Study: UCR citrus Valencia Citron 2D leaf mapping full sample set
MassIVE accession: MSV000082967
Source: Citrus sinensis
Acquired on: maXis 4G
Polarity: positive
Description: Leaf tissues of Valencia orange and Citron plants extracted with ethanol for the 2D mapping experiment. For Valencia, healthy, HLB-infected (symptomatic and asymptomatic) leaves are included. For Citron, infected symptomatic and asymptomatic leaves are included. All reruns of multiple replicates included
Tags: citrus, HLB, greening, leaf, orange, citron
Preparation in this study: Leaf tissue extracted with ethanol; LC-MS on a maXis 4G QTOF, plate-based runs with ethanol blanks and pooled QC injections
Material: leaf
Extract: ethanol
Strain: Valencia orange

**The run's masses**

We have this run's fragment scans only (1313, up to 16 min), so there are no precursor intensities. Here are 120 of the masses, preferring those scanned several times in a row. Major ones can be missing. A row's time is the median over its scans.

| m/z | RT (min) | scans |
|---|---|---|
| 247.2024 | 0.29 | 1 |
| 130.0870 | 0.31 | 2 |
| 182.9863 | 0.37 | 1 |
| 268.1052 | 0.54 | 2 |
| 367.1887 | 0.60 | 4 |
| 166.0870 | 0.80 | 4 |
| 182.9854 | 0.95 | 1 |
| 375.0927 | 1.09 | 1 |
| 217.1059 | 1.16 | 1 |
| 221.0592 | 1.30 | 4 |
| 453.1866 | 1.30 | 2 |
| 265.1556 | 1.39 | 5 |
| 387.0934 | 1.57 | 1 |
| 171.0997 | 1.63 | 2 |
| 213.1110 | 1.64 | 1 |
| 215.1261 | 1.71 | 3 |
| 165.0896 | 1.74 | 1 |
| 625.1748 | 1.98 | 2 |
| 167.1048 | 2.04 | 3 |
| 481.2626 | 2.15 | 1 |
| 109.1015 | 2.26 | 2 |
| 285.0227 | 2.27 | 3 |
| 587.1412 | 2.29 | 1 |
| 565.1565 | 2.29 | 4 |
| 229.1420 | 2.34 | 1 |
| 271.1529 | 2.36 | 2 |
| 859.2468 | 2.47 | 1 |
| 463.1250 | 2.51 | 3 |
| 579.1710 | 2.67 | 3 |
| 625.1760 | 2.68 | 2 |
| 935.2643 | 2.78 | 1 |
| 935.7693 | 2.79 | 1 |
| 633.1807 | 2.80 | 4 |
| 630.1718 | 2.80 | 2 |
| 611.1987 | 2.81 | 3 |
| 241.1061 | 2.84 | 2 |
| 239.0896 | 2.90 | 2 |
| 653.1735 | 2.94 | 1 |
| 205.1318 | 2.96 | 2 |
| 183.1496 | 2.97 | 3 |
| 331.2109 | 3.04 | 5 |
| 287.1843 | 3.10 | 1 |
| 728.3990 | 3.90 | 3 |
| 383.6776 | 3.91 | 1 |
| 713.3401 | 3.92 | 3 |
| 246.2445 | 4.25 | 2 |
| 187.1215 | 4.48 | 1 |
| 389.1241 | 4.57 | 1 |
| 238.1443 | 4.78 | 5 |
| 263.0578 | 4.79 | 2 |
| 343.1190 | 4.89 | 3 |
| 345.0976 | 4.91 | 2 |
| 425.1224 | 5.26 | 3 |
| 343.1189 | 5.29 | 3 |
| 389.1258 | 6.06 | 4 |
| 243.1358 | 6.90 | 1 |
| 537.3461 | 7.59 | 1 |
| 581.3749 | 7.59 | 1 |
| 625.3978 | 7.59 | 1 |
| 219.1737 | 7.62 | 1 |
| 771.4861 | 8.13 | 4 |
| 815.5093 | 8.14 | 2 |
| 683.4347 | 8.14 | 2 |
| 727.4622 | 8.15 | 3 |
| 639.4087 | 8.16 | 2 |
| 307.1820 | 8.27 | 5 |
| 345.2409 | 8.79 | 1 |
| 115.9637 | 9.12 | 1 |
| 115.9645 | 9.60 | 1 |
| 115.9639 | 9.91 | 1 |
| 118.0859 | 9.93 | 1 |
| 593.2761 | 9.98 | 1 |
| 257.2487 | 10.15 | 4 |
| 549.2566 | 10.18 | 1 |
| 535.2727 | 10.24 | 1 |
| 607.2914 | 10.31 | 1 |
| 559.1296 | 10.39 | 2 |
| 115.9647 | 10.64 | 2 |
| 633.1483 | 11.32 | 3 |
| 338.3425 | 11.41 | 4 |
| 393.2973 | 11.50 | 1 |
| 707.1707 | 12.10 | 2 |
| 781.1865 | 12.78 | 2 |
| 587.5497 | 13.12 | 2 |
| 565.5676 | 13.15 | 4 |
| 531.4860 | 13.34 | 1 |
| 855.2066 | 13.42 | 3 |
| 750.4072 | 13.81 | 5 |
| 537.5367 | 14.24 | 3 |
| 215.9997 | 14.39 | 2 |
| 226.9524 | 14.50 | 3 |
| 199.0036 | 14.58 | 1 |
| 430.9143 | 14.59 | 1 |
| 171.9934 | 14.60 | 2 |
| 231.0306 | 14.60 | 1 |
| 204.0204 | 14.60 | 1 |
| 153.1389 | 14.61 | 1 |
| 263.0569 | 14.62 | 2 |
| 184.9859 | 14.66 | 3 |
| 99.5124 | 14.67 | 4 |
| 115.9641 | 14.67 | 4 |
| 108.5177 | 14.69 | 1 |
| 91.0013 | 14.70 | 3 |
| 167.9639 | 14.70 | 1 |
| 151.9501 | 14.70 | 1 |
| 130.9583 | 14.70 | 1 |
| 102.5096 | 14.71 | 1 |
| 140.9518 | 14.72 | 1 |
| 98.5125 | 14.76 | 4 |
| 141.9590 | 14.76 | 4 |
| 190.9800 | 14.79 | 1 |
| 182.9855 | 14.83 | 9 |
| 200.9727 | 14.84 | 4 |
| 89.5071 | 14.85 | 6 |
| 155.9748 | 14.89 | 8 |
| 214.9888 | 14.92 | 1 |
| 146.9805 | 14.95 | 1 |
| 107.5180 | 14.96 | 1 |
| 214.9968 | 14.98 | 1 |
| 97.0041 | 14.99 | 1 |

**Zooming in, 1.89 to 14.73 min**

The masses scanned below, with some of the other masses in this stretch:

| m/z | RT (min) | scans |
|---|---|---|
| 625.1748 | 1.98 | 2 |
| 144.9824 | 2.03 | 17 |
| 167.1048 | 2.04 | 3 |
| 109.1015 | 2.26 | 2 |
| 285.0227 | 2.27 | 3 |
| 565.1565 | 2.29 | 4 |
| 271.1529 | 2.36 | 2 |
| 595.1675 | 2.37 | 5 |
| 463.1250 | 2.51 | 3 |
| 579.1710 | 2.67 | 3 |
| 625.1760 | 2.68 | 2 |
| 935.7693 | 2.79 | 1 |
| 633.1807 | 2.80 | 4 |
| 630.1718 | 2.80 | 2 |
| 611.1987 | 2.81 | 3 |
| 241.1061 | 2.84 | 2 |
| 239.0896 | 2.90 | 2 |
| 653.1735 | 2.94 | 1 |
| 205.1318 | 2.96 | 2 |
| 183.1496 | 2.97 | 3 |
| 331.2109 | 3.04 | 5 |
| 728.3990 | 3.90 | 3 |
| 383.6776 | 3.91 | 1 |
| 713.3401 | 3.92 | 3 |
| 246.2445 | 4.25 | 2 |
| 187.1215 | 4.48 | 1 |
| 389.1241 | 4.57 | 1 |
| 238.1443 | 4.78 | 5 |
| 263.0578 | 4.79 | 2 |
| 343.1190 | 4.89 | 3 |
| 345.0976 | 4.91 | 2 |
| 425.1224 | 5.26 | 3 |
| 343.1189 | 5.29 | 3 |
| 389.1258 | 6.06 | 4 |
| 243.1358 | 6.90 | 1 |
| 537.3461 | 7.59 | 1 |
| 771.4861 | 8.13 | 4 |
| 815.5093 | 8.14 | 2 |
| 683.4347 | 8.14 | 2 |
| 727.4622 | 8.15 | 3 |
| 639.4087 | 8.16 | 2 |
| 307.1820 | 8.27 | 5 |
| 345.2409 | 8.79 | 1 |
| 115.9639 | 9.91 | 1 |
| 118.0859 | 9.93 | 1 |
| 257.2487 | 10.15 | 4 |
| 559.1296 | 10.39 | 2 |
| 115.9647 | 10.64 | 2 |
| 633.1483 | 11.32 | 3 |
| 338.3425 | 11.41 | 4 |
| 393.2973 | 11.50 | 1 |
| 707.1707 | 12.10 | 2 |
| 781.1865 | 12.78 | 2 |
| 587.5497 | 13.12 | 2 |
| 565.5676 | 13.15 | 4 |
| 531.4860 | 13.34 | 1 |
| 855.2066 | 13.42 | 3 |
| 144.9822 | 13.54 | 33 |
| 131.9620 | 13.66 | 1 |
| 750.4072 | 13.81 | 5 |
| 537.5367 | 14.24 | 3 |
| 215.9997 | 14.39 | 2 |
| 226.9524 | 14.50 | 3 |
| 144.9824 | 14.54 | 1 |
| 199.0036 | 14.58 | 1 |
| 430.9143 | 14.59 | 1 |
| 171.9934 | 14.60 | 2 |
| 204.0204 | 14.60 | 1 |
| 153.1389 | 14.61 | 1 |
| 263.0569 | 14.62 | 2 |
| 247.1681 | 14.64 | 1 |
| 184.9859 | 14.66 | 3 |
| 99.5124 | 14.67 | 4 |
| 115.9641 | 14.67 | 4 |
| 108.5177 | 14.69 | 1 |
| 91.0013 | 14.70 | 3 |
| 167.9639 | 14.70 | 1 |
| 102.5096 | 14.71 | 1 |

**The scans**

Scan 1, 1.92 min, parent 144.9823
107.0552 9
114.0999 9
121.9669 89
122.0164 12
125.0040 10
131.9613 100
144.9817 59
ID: Reads as inorganic or metal-containing ion. Estimated probability 0.80.

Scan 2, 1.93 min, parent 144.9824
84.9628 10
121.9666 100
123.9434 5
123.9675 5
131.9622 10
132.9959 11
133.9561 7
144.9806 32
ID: Reads as inorganic or metal-containing ion. Estimated probability 0.80.

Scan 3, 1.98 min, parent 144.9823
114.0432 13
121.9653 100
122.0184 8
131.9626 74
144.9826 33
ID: Ion formula probably C5H2N2NaS+. This scan alone may not settle the call. Some main peaks are unassigned, so the spectrum may be mixed.

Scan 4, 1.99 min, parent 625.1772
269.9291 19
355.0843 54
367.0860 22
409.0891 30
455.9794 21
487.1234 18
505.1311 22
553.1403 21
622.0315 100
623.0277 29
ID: Composition C28H33O16+; not identified further. Some main peaks are unassigned, so the spectrum may be mixed.

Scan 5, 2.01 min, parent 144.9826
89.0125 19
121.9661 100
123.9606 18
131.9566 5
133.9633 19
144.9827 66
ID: Composition C5H2N2NaS+; not identified further. Some main peaks are unassigned, so the spectrum may be mixed.

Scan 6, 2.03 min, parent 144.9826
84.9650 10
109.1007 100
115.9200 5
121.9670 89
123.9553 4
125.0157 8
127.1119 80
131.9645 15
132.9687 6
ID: Ion formula probably C5H2N2NaS+. Some main peaks are unassigned, so the spectrum may be mixed.

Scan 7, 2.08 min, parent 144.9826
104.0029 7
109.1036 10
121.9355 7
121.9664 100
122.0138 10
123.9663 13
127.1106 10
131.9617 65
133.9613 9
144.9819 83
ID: Reads as inorganic or metal-containing ion. Estimated probability 0.80.

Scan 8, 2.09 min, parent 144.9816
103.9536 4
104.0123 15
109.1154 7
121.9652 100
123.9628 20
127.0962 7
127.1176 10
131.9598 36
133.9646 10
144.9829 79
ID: Reads as inorganic or metal-containing ion. Estimated probability 0.80.

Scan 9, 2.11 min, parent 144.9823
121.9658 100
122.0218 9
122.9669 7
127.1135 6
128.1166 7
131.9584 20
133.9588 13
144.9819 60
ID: Ion formula probably C5H2N2NaS+. This scan alone may not settle the call. Some main peaks are unassigned, so the spectrum may be mixed.

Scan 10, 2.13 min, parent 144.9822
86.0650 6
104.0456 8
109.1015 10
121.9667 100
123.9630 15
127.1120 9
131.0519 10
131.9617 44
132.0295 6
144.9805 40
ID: Reads as inorganic or metal-containing ion. Estimated probability 0.80.

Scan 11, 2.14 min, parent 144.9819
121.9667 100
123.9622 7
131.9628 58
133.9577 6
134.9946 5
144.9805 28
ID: Reads as inorganic or metal-containing ion. Estimated probability 0.80.

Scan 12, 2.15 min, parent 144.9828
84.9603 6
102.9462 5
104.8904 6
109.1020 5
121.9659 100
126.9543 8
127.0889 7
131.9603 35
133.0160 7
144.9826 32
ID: Ion formula probably C5H2N2NaS+. Some main peaks are unassigned, so the spectrum may be mixed.

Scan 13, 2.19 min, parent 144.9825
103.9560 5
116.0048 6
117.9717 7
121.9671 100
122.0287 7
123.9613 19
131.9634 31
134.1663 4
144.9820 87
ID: Reads as inorganic or metal-containing ion. Estimated probability 0.80.

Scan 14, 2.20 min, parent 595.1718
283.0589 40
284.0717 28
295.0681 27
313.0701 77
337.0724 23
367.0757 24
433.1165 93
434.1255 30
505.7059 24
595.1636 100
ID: Neutral losses: C6H10O5 to 433.1165.

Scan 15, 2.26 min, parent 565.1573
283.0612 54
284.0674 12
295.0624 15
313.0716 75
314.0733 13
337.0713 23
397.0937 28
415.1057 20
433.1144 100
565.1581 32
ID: C26H29O14+; most likely C26H28O14 as [M+H]+. No structure assigned. Estimated probability 0.99. Class: Flavonoids.
Peaks: 565.1581 C26H29O14+ (precursor) | 433.1144 C21H21O10+ | 415.1057 C14H23O14+ | 337.0713 C19H13O6+ | 313.0716 C17H13O6+ | 283.0612 C16H11O5+
Ranked candidates for C26H28O14 [M+H]+: Isovitexin 2''-O-arabinoside, O=c1cc(-c2ccc(O)cc2)oc2cc(O)c(C3OC(CO)C(O)C(O)C3OC3OCC(O)C(O)C3O)c(O)c12 0.10 | O=c1cc(-c2ccc(O)cc2)oc2c(C3OC(CO)C(O)C(O)C3OC3OCC(O)C(O)C3O)c(O)cc(O)c12 0.06 | O=c1cc(-c2ccc(O)cc2)oc2c(C3OC(CO)C(O)C(O)C3OC3OC(CO)C(O)C3O)c(O)cc(O)c12 0.04 | not listed 0.80

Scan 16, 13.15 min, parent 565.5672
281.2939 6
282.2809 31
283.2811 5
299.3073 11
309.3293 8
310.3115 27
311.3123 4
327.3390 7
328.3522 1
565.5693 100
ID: Composition C36H73N2O2+; not identified further. This scan alone may not settle the call.

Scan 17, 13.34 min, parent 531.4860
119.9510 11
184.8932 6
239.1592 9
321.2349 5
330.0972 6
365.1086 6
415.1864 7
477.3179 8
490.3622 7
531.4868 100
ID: Ion formula probably C32H64N2NaO2+. Another ion of the same compound would help confirm this.

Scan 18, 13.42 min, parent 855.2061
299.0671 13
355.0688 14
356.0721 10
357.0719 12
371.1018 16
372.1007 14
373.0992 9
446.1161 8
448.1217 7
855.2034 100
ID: Ion formula probably C42H40NaO18+. This scan alone may not settle the call. Estimated probability 0.77.
Peaks: 855.2034 C42H40NaO18+ (precursor) | 371.1018 C25H16NaO2+

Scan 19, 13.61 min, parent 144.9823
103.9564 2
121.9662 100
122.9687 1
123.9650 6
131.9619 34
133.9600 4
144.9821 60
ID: Reads as inorganic or metal-containing ion. Estimated probability 0.80.

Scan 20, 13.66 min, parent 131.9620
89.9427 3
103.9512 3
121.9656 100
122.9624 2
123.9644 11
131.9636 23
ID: Reads as inorganic or metal-containing ion. This scan alone may not settle the call. Estimated probability 0.68.

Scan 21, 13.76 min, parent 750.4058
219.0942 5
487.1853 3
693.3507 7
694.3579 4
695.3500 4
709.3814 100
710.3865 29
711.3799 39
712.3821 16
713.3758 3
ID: Ranked ion formulas (unconfirmed): C39H60NO13+ 0.19.

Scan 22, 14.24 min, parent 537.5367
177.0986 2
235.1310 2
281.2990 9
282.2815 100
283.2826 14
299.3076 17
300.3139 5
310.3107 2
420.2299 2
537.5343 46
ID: Composition C34H69N2O2+; not identified further. This scan alone may not settle the call.

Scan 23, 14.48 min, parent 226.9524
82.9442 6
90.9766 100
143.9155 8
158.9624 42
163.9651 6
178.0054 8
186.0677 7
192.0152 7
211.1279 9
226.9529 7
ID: Reads as salt cluster ion. This scan alone may not settle the call. Estimated probability 0.95.

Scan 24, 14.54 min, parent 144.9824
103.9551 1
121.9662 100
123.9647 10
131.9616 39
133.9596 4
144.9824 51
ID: Reads as inorganic or metal-containing ion. Estimated probability 0.80.

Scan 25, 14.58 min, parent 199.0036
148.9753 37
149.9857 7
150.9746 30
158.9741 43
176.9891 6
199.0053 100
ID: Reads as inorganic or metal-containing ion. Estimated probability 0.80.

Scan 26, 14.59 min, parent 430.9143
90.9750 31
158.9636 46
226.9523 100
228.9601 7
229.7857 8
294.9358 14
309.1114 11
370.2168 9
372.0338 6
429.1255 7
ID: Reads as salt cluster ion. Estimated probability 0.80.

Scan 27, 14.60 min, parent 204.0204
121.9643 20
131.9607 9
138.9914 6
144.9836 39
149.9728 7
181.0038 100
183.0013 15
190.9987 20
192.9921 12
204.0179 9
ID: Reads as iron adduct ion (FeC5H12N2O3+). Estimated probability 0.84.

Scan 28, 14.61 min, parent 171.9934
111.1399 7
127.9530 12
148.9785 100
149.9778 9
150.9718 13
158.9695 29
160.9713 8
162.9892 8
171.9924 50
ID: Reads as inorganic or metal-containing ion. Estimated probability 0.80.

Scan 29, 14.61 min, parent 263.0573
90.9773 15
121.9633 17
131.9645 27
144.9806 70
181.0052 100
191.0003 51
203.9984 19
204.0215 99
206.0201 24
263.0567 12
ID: Ranked ion formulas (unconfirmed): C10H13ClFN2O3+ 0.13.

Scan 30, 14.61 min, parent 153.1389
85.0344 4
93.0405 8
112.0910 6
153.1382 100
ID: Ion formula probably C9H17N2+. This scan alone may not settle the call.

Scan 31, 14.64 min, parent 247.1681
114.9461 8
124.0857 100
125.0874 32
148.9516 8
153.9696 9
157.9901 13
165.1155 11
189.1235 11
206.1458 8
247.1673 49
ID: Composition C12H19N6+; not identified further. This scan alone may not settle the call. Estimated probability 0.94.
Peaks: 247.1673 C12H19N6+ (precursor) | 124.0857 C6H10N3+

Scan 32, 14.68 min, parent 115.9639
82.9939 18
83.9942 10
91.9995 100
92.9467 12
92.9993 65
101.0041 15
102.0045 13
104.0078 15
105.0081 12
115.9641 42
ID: Reads as inorganic or metal-containing ion. This scan alone may not settle the call. Estimated probability 0.78.

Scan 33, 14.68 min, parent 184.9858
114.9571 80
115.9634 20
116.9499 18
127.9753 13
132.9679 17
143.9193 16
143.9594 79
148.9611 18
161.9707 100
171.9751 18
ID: Reads as inorganic or metal-containing ion. Estimated probability 0.80.

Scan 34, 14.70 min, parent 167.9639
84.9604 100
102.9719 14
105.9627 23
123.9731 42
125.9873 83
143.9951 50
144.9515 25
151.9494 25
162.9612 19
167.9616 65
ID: Reads as inorganic or metal-containing ion. Estimated probability 0.80.

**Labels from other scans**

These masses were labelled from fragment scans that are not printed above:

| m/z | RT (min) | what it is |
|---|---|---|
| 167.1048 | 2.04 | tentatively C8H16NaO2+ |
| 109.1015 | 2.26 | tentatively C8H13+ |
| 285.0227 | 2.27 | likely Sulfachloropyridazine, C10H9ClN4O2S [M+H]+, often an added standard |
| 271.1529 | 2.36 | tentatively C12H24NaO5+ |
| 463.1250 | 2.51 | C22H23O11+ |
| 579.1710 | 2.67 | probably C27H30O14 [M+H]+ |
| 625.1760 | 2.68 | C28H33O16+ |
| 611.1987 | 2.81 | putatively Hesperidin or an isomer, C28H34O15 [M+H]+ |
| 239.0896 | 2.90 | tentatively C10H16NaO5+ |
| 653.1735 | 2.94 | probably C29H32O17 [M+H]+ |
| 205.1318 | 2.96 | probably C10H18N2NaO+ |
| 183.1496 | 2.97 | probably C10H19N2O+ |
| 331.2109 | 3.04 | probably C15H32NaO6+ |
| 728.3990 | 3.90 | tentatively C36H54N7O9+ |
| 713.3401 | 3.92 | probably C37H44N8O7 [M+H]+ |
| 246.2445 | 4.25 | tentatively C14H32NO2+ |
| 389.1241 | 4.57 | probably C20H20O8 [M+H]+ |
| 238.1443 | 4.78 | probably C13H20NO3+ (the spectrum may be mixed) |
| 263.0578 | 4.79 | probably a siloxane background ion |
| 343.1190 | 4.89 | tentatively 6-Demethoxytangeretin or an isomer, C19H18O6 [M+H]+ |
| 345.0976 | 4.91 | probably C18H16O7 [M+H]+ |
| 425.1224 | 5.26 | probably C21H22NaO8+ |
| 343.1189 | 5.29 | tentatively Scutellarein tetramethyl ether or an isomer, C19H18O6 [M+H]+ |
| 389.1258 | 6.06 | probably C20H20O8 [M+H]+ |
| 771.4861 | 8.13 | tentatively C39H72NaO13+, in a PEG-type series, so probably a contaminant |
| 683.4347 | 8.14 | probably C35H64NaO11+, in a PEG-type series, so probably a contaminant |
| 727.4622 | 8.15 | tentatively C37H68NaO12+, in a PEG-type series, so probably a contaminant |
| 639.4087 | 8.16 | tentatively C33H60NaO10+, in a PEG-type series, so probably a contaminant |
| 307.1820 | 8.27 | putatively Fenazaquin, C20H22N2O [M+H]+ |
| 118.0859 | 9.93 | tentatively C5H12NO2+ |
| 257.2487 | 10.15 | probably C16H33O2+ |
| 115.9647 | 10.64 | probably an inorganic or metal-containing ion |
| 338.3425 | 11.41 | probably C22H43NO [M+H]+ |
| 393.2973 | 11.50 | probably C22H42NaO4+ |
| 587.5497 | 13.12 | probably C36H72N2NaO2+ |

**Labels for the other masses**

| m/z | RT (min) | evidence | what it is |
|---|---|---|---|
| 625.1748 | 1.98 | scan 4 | probably C28H33O16+ (the spectrum may be mixed) |
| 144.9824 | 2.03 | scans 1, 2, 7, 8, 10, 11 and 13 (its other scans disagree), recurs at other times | probably an inorganic or metal-containing ion (perhaps background, or a peak's tail) |
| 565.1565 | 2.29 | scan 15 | probably C26H28O14 [M+H]+ |
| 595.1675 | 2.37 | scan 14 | unknown |
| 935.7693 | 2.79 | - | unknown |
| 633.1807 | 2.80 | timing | probably [M+Na]+ of the molecule that gives 611.1987 (putatively Hesperidin or an isomer) |
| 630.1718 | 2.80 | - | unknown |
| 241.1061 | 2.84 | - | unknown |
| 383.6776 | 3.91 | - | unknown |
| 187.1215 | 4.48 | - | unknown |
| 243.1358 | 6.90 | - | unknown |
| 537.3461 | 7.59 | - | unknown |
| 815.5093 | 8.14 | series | probably a PEG-type polymer or detergent, one of a series with steps of C2H4O |
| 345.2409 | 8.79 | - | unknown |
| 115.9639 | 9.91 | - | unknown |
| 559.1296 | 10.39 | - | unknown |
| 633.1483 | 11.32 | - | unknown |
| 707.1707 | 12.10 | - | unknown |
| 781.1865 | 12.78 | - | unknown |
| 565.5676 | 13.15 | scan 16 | probably C36H73N2O2+ |
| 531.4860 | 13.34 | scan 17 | tentatively C32H64N2NaO2+ |
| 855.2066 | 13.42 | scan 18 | tentatively C42H40NaO18+ |
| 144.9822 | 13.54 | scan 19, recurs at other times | probably an inorganic or metal-containing ion (perhaps background, or a peak's tail) |
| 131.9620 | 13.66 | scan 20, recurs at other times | probably an inorganic or metal-containing ion (perhaps background, or a peak's tail) |
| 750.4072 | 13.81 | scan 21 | unknown |
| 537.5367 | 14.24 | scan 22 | probably C34H69N2O2+ |
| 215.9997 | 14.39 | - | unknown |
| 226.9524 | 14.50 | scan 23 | probably a salt cluster ion |
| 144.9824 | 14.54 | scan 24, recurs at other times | probably an inorganic or metal-containing ion (perhaps background, or a peak's tail) |
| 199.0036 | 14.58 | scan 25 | probably an inorganic or metal-containing ion |
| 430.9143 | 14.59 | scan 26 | probably a salt cluster ion |
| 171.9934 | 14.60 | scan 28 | probably an inorganic or metal-containing ion |
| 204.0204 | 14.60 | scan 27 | probably an iron adduct ion |
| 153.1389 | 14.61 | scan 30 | tentatively C9H17N2+ |
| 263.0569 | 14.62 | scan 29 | unknown |
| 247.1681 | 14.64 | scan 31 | probably C12H19N6+ |
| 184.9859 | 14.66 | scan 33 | probably an inorganic or metal-containing ion |
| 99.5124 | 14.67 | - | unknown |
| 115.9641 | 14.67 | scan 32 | probably an inorganic or metal-containing ion |
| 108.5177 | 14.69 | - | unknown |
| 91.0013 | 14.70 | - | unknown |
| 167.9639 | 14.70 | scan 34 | probably an inorganic or metal-containing ion |
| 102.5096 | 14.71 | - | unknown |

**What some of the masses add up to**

- At 2.81 min, 2 masses probably come from one molecule, putatively Hesperidin or an isomer (C28H34O15): 611.1987 [M+H]+ and 633.1807 [M+Na]+.